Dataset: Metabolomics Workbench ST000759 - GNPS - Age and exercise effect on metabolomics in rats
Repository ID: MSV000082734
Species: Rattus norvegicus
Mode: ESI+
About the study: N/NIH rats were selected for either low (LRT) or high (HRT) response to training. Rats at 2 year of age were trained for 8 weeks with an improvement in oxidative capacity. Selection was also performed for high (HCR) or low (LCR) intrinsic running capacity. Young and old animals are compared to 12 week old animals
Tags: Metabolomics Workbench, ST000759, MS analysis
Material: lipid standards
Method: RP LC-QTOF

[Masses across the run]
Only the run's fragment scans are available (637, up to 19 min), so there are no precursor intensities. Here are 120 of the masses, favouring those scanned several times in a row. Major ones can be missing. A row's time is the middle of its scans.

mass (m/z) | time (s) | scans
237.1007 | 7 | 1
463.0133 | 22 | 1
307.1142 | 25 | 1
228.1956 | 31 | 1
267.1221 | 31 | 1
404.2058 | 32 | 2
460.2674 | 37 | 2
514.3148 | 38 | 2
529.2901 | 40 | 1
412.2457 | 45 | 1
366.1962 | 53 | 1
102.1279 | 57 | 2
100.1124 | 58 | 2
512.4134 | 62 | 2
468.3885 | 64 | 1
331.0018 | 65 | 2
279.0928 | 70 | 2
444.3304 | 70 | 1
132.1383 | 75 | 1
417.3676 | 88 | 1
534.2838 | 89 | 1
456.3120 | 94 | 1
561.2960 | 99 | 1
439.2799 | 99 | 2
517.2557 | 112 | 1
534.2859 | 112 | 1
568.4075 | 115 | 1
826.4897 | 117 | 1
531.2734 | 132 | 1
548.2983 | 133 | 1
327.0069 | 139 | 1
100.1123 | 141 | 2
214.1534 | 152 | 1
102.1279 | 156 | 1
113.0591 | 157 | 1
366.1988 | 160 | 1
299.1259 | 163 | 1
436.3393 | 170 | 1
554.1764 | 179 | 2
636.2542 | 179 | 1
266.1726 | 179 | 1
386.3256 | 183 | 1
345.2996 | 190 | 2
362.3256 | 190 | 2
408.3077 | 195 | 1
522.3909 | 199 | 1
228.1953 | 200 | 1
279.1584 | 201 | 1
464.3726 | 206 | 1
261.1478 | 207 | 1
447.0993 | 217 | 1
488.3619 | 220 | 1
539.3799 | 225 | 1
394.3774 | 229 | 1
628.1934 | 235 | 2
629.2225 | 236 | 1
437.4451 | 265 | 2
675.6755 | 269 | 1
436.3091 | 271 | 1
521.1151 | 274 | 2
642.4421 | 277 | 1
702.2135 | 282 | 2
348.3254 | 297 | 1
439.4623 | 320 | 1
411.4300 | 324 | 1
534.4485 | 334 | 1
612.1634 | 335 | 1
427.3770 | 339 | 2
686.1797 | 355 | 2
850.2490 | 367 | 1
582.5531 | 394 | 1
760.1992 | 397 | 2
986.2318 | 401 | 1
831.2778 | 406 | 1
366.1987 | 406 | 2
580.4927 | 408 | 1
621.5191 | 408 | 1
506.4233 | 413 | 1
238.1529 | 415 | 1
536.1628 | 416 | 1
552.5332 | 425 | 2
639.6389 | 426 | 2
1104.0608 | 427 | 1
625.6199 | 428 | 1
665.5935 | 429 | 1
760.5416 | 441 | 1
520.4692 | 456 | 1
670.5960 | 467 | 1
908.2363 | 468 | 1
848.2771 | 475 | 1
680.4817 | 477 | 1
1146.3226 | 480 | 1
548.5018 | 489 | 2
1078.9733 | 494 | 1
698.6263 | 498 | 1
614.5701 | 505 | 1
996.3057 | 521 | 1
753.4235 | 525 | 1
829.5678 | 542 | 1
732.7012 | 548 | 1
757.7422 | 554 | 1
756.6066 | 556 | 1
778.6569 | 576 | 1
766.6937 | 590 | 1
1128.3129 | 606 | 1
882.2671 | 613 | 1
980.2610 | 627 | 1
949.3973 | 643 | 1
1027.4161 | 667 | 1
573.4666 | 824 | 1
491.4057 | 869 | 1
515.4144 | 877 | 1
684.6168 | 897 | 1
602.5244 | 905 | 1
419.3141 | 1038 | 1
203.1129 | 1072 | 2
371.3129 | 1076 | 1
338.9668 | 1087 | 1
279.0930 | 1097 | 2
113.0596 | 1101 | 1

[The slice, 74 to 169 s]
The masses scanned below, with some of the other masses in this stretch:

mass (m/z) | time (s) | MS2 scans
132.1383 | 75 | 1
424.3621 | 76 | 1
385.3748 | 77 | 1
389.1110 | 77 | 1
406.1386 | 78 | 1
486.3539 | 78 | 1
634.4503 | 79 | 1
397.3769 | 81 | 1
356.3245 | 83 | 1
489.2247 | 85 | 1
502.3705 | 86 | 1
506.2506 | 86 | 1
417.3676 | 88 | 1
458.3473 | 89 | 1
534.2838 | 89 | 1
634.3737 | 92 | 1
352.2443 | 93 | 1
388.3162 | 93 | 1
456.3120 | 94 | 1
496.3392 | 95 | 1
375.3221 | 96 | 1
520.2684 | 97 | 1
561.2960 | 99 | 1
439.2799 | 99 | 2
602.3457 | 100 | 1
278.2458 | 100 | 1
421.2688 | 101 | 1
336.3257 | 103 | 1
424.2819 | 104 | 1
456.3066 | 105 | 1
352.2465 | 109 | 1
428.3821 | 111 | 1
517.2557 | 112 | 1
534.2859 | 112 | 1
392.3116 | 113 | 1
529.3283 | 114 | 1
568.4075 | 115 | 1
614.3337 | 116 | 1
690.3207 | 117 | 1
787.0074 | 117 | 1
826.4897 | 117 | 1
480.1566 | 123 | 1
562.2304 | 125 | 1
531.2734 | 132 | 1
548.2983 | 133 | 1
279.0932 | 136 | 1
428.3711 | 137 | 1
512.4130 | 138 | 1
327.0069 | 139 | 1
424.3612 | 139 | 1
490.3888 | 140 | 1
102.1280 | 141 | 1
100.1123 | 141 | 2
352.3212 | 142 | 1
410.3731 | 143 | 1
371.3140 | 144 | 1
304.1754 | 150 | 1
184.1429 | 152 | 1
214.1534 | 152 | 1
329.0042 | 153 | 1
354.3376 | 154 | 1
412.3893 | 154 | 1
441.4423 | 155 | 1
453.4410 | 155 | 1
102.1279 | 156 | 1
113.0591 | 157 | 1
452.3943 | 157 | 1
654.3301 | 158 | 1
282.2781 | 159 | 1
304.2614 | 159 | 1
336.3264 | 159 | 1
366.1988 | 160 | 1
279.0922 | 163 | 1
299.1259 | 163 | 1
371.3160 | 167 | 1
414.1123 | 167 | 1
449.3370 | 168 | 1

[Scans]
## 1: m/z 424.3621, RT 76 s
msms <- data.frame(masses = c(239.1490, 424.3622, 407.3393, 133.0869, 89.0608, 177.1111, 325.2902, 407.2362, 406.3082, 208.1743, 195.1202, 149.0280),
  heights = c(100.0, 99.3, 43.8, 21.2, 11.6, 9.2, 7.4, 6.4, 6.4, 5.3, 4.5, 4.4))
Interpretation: Laureth-5, CCCCCCCCCCCCOCCOCCOCCOCCOCCO or a close isomer (C22H46O6, [M+NH4]+). Likely class: Organooxygen compounds.
Possible structures for C22H46O6 [M+NH4]+ (probability): Laureth-5, CCCCCCCCCCCCOCCOCCOCCOCCOCCO 38%; CCCCCCCCCCC(C)OCCOCCOCCOCCOCCO 4%; other 58%
Assigned peaks: 424.3622 = C22H50NO6+ (precursor); 407.3393 = C22H47O6+ (NH3 lost); 239.1490 = C10H23O6+

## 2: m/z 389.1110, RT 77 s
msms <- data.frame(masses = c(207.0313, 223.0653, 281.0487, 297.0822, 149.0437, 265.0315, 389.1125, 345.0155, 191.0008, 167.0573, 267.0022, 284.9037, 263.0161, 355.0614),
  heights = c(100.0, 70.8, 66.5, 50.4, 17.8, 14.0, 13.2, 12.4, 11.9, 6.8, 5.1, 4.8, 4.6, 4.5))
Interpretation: Likely siloxane background ion.

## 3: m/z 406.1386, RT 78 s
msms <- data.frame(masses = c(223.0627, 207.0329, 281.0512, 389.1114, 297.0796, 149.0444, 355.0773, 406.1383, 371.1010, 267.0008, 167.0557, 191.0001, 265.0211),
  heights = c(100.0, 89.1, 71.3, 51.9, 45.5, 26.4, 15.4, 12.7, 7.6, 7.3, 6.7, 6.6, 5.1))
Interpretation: Likely siloxane background ion.

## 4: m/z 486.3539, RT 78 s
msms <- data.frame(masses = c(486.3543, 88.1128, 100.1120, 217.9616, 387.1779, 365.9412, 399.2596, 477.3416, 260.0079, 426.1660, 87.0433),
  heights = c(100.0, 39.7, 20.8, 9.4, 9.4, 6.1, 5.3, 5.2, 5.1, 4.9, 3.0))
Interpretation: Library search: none. Formula: undetermined. Fragments with one fitting formula: 100.1120 C6H14N+, 88.1128 C5H14N+, 87.0433 C4H7O2+.

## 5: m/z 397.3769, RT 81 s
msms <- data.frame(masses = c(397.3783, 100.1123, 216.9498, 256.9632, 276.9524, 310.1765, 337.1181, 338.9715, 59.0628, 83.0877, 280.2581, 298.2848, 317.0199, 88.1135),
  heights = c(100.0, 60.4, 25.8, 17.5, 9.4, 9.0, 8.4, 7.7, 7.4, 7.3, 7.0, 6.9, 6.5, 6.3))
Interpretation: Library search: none. Formula: undetermined. Fragments with one fitting formula: 100.1123 C6H14N+.

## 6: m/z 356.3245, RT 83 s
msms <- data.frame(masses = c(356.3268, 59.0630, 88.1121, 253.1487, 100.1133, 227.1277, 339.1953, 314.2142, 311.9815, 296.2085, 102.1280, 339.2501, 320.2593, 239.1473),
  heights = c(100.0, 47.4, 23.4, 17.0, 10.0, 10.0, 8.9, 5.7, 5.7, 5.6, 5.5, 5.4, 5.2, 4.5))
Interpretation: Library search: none. Formula: undetermined. Fragments with one fitting formula: 102.1280 C6H16N+, 100.1133 C6H14N+, 88.1121 C5H14N+.

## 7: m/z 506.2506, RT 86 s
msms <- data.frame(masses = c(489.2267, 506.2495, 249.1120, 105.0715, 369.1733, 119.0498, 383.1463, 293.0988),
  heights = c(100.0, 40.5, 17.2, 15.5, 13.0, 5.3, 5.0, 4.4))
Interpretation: Tentative composition C30H36NO6+.
Assigned peaks: 506.2495 = C30H36NO6+ (precursor); 489.2267 = C30H33O6+ (NH3 lost); 369.1733 = C25H23NO2+•; 249.1120 = C14H17O4+; 119.0498 = C8H7O+

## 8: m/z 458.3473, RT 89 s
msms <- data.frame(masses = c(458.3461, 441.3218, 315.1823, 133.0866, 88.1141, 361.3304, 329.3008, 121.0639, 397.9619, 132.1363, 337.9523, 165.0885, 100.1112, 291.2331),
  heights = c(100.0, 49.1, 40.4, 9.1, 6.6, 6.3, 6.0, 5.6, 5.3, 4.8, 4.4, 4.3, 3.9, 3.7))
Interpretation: Ion C25H48NO6+, likely [M+NH4]+ of C25H44O6; structure open. Likely class: Benzene and substituted derivatives.
Possible structures for C25H44O6 [M+NH4]+ (probability): CCCCCCC(C)(C)c1ccc(OCCOCCOCCOCCOCCO)cc1 50%; CCCCCCCCCc1ccc(OCCOCCOCCOCCOCCO)cc1 6%; CCC(C)CCC(CC)c1ccc(OCCOCCOCCOCCOCCO)cc1 4%; CCCCCC(C)(CC)c1ccc(OCCOCCOCCOCCOCCO)cc1 4%; other 36%
Assigned peaks: 458.3461 = C25H48NO6+ (precursor); 441.3218 = C25H45O6+ (NH3 lost); 361.3304 = C21H45O4+ (C4H3NO2 lost); 315.1823 = C16H27O6+; 121.0639 = C8H9O+

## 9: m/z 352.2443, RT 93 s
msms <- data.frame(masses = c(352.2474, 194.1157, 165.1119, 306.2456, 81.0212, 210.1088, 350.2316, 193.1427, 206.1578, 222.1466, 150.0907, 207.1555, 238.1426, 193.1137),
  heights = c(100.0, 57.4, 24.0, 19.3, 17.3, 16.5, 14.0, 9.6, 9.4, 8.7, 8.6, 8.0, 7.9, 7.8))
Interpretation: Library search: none. Formula: undetermined.

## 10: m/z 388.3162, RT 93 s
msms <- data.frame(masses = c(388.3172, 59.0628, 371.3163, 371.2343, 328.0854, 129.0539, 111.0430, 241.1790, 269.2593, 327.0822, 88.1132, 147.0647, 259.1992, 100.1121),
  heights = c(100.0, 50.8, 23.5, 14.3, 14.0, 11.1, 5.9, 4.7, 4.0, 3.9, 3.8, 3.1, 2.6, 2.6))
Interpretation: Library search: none. Formula: undetermined. Fragments with one fitting formula: 100.1121 C6H14N+, 88.1132 C5H14N+.

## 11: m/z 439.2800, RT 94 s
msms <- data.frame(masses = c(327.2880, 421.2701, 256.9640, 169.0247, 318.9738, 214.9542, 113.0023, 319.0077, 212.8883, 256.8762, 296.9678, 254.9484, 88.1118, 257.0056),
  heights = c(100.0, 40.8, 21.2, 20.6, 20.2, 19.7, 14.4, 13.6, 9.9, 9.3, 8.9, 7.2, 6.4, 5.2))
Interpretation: Ion C21H44O7P+, likely [M+H]+ of C21H43O7P; structure open. A better scan would help confirm this.
Possible structures for C21H43O7P [M+H]+ (probability): CCCCCCCCCCCCCCCCC(=O)OCC(O)COP(=O)(O)OC (in silico) 11%; other 89%
Assigned peaks: 421.2701 = C21H42O6P+ (H2O lost); 327.2880 = C20H39O3+

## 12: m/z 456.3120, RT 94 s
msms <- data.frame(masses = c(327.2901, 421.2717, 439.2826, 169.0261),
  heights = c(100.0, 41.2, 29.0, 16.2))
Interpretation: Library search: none. Tentative formulas, best first: C28H42NO4+, score 0.30.

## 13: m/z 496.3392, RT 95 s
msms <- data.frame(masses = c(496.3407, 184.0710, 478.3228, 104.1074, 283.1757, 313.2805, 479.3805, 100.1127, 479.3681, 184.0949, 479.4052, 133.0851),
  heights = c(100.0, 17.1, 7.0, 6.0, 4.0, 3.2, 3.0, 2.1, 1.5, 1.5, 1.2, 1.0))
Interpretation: The ion is C24H51NO7P+. Possibly formed in the source.

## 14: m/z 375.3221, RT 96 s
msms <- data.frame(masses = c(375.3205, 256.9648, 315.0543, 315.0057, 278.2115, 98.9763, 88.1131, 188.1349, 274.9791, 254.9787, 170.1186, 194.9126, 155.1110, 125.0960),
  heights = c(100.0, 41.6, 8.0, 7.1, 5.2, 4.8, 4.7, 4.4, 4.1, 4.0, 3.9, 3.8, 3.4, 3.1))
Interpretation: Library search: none. Formula: undetermined. Fragments with one fitting formula: 170.1186 C9H16NO2+, 88.1131 C5H14N+.

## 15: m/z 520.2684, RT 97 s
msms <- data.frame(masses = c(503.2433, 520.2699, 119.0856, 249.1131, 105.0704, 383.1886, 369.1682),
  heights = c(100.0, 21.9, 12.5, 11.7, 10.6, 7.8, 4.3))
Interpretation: Tentative composition C31H38NO6+.
Assigned peaks: 520.2699 = C31H38NO6+ (precursor); 503.2433 = C31H35O6+ (NH3 lost); 369.1682 = C22H25O5+; 249.1131 = C14H17O4+; 119.0856 = C9H11+; 105.0704 = C8H9+

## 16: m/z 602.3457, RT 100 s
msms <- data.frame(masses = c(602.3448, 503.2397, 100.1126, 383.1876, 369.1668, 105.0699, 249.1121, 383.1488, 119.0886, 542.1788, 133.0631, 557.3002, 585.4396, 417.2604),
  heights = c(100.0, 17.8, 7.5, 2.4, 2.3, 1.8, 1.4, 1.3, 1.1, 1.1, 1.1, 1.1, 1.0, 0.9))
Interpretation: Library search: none. Formula: undetermined. Fragments with one fitting formula: 105.0699 C8H9+, 100.1126 C6H14N+.

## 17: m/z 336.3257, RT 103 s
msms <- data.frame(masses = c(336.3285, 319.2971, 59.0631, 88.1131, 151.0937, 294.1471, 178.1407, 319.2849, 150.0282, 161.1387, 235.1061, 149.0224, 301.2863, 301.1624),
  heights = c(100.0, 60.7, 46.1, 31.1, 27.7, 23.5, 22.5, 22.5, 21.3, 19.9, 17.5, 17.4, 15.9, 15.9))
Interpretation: Tentative composition C22H42NO+.

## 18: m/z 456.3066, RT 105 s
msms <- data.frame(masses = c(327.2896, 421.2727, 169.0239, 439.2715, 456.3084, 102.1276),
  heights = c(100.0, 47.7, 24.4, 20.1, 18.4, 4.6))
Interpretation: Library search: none. Tentative formulas, best first: C21H47NO7P+, score 0.19. Precursor loses H2O + NH3 to 421.2727. Fragments with one fitting formula: 169.0239 C6H5N2O4+.

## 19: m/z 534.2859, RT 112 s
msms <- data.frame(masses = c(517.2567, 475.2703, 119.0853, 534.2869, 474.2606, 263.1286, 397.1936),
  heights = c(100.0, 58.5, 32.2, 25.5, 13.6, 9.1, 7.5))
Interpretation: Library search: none. Formula: undetermined. Fragments with one fitting formula: 119.0853 C9H11+.

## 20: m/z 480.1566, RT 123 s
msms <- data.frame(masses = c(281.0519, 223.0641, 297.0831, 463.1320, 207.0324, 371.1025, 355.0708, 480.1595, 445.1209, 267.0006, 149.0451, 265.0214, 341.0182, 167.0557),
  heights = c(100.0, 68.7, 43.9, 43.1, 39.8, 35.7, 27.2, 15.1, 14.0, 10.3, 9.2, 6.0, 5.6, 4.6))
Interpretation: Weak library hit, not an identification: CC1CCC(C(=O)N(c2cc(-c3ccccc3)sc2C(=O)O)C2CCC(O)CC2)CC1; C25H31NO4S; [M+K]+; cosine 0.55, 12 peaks. Formula: undetermined. Precursor loses NH3 to 463.1320, H2O + NH3 to 445.1209.

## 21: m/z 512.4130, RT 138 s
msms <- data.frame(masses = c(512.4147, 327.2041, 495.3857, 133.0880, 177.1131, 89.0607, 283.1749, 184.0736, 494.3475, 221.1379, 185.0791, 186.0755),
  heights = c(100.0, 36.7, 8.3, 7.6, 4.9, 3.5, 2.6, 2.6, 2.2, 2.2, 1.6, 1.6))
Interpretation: The ion is C26H58NO8+.
Assigned peaks: 512.4147 = C26H58NO8+ (precursor); 327.2041 = C14H31O8+; 283.1749 = C12H27O7+; 221.1379 = C10H21O5+; 186.0755 = C8H12NO4+; 177.1131 = C8H17O4+; 89.0607 = C4H9O2+

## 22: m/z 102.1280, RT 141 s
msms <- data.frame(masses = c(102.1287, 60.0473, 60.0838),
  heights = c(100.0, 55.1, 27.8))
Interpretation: Tentative composition C6H16N+.

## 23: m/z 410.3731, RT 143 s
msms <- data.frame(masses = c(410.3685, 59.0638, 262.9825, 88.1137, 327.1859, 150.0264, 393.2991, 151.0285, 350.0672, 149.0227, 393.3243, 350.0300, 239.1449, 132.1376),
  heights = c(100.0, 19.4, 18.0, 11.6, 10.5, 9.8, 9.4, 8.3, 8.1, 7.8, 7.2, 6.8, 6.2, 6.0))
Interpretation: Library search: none. Formula: undetermined. Fragments with one fitting formula: 132.1376 C7H18NO+.

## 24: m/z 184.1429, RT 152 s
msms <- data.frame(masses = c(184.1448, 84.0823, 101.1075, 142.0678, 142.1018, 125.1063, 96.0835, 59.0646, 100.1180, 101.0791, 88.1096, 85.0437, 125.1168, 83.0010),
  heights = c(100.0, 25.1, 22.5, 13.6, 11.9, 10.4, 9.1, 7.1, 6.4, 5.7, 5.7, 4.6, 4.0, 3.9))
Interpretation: Tentative composition C9H18N3O+. This spectrum alone may not be enough to confirm it.

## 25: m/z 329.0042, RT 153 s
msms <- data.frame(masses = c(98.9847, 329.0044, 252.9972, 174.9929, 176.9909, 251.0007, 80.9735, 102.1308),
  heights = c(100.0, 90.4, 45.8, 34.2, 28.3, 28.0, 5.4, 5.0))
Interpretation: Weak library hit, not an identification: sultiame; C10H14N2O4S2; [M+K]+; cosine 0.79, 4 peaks. Formula: undetermined.

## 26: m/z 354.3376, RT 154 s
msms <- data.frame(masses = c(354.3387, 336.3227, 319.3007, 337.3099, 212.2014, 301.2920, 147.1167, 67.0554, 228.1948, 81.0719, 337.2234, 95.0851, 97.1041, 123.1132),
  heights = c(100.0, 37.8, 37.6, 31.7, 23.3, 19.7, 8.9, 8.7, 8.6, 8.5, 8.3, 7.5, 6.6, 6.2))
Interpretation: The ion is C22H44NO2+.
Assigned peaks: 354.3387 = C22H44NO2+ (precursor); 337.3099 = C22H41O2+ (NH3 lost); 319.3007 = C22H39O+ (H2O + NH3 lost); 228.1948 = C13H26NO2+; 212.2014 = C13H26NO+; 147.1167 = C11H15+; 95.0851 = C7H11+; 67.0554 = C5H7+

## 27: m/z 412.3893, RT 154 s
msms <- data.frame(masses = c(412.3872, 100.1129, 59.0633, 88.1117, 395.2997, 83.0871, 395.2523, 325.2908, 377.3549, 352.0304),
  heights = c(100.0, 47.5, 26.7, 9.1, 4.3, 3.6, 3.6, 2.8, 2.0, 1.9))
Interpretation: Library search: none. Formula: undetermined. Fragments with one fitting formula: 100.1129 C6H14N+, 88.1117 C5H14N+.

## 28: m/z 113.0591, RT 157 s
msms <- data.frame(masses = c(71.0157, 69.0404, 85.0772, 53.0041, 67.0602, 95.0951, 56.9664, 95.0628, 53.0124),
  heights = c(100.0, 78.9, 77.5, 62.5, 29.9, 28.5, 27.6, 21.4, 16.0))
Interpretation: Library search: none. Formula: undetermined. Fragments with one fitting formula: 53.0124 C2HN2+.

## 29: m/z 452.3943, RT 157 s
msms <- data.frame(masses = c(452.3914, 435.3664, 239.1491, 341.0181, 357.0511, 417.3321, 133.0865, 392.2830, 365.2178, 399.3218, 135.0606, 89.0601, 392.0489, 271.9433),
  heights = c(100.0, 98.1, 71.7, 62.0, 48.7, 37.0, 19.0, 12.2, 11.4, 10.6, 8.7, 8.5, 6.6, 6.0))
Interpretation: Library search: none. Formula: undetermined. Fragments with one fitting formula: 133.0865 C6H13O3+, 89.0601 C4H9O2+. Commonly read as 133.0865 (polyethylene glycol unit), though other structures fit.

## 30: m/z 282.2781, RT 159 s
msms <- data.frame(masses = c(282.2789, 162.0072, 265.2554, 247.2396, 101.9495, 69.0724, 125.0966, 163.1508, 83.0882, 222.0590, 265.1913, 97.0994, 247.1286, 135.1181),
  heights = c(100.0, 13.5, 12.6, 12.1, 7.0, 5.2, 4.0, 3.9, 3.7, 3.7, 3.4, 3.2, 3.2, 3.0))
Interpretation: The ion is C18H36NO+.

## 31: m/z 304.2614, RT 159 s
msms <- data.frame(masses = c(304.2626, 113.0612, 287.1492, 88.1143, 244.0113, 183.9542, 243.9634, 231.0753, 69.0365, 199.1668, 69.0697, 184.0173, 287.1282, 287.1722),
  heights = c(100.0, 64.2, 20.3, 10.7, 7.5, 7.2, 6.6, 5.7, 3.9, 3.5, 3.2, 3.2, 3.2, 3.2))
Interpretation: The ion is C18H35NNaO+. Another ion of the same compound would help confirm this.

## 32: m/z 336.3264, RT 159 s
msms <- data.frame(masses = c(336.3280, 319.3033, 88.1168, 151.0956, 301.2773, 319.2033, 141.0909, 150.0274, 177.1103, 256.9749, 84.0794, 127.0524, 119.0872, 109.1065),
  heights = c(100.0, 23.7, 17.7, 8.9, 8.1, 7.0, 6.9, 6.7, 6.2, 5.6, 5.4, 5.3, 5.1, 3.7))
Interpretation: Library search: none. Formula: undetermined.

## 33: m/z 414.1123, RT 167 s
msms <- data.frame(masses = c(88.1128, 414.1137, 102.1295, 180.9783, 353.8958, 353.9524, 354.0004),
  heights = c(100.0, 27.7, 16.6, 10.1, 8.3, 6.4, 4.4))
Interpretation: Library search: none. Tentative formulas, best first: C20H20N3O5S+, score 0.13. Fragments with one fitting formula: 88.1128 C5H14N+.

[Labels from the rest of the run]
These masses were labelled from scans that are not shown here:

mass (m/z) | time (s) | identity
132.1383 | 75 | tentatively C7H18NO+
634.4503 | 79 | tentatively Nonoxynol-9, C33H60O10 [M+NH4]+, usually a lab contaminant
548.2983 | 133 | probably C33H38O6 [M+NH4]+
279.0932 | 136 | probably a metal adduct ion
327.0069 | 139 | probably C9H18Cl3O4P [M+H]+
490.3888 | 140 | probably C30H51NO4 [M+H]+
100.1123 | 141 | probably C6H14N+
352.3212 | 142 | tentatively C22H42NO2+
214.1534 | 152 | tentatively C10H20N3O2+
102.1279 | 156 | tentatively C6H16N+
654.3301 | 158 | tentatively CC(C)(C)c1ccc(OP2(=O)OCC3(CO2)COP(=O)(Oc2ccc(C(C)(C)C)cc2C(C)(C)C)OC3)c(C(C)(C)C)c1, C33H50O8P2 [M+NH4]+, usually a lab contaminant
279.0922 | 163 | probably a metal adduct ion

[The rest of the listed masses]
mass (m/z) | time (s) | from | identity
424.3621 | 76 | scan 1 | Laureth-5 or an isomer, C22H46O6 [M+NH4]+, usually a lab contaminant
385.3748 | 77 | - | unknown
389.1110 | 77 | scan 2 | probably a siloxane background ion
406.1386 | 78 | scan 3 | probably a siloxane background ion
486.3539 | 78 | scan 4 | unknown
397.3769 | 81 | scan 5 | unknown
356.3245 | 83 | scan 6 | unknown
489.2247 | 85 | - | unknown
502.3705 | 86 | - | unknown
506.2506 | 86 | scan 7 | tentatively C30H36NO6+
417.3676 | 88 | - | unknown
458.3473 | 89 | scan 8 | probably C25H44O6 [M+NH4]+
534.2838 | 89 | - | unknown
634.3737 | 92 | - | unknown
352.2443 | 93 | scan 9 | unknown
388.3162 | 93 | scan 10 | unknown
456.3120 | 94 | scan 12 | unknown
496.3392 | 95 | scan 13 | probably C24H51NO7P+
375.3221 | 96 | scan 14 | unknown
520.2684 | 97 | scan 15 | tentatively C31H38NO6+
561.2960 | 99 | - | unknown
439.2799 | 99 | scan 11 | probably C21H43O7P [M+H]+
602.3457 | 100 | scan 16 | unknown
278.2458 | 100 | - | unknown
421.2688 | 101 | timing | probably [M+H-H2O]+ of the molecule that gives 439.2799 (C21H43O7P)
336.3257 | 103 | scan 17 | tentatively C22H42NO+
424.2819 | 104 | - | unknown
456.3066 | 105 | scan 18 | unknown
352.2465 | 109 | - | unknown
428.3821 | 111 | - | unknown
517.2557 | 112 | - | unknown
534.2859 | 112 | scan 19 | unknown
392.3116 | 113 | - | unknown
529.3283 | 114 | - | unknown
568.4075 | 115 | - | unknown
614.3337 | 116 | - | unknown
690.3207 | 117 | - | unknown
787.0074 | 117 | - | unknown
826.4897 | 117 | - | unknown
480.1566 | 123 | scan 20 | unknown
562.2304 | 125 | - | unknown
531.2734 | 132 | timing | probably [M+H]+ of the molecule that gives 548.2983 (C33H38O6)
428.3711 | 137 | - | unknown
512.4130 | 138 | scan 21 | C26H58NO8+
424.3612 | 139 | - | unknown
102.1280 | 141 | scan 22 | tentatively C6H16N+
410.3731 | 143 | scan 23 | unknown
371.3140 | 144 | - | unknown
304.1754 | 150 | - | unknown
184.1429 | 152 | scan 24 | tentatively C9H18N3O+
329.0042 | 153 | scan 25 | unknown
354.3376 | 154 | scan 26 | C22H44NO2+
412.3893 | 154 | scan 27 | unknown
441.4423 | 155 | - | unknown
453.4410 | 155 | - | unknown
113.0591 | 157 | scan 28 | unknown
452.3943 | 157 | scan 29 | unknown
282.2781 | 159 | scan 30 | probably C18H36NO+
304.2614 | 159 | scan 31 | probably C18H35NNaO+
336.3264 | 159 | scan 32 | unknown
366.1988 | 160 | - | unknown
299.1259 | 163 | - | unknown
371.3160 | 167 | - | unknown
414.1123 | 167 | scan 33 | unknown
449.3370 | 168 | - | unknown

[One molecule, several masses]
- At 99 s, 2 masses probably come from one molecule, C21H43O7P: 439.2799 [M+H]+ and 421.2688 [M+H-H2O]+.
- At 133 s, 2 masses probably come from one molecule, C33H38O6: 548.2983 [M+NH4]+ and 531.2734 [M+H]+.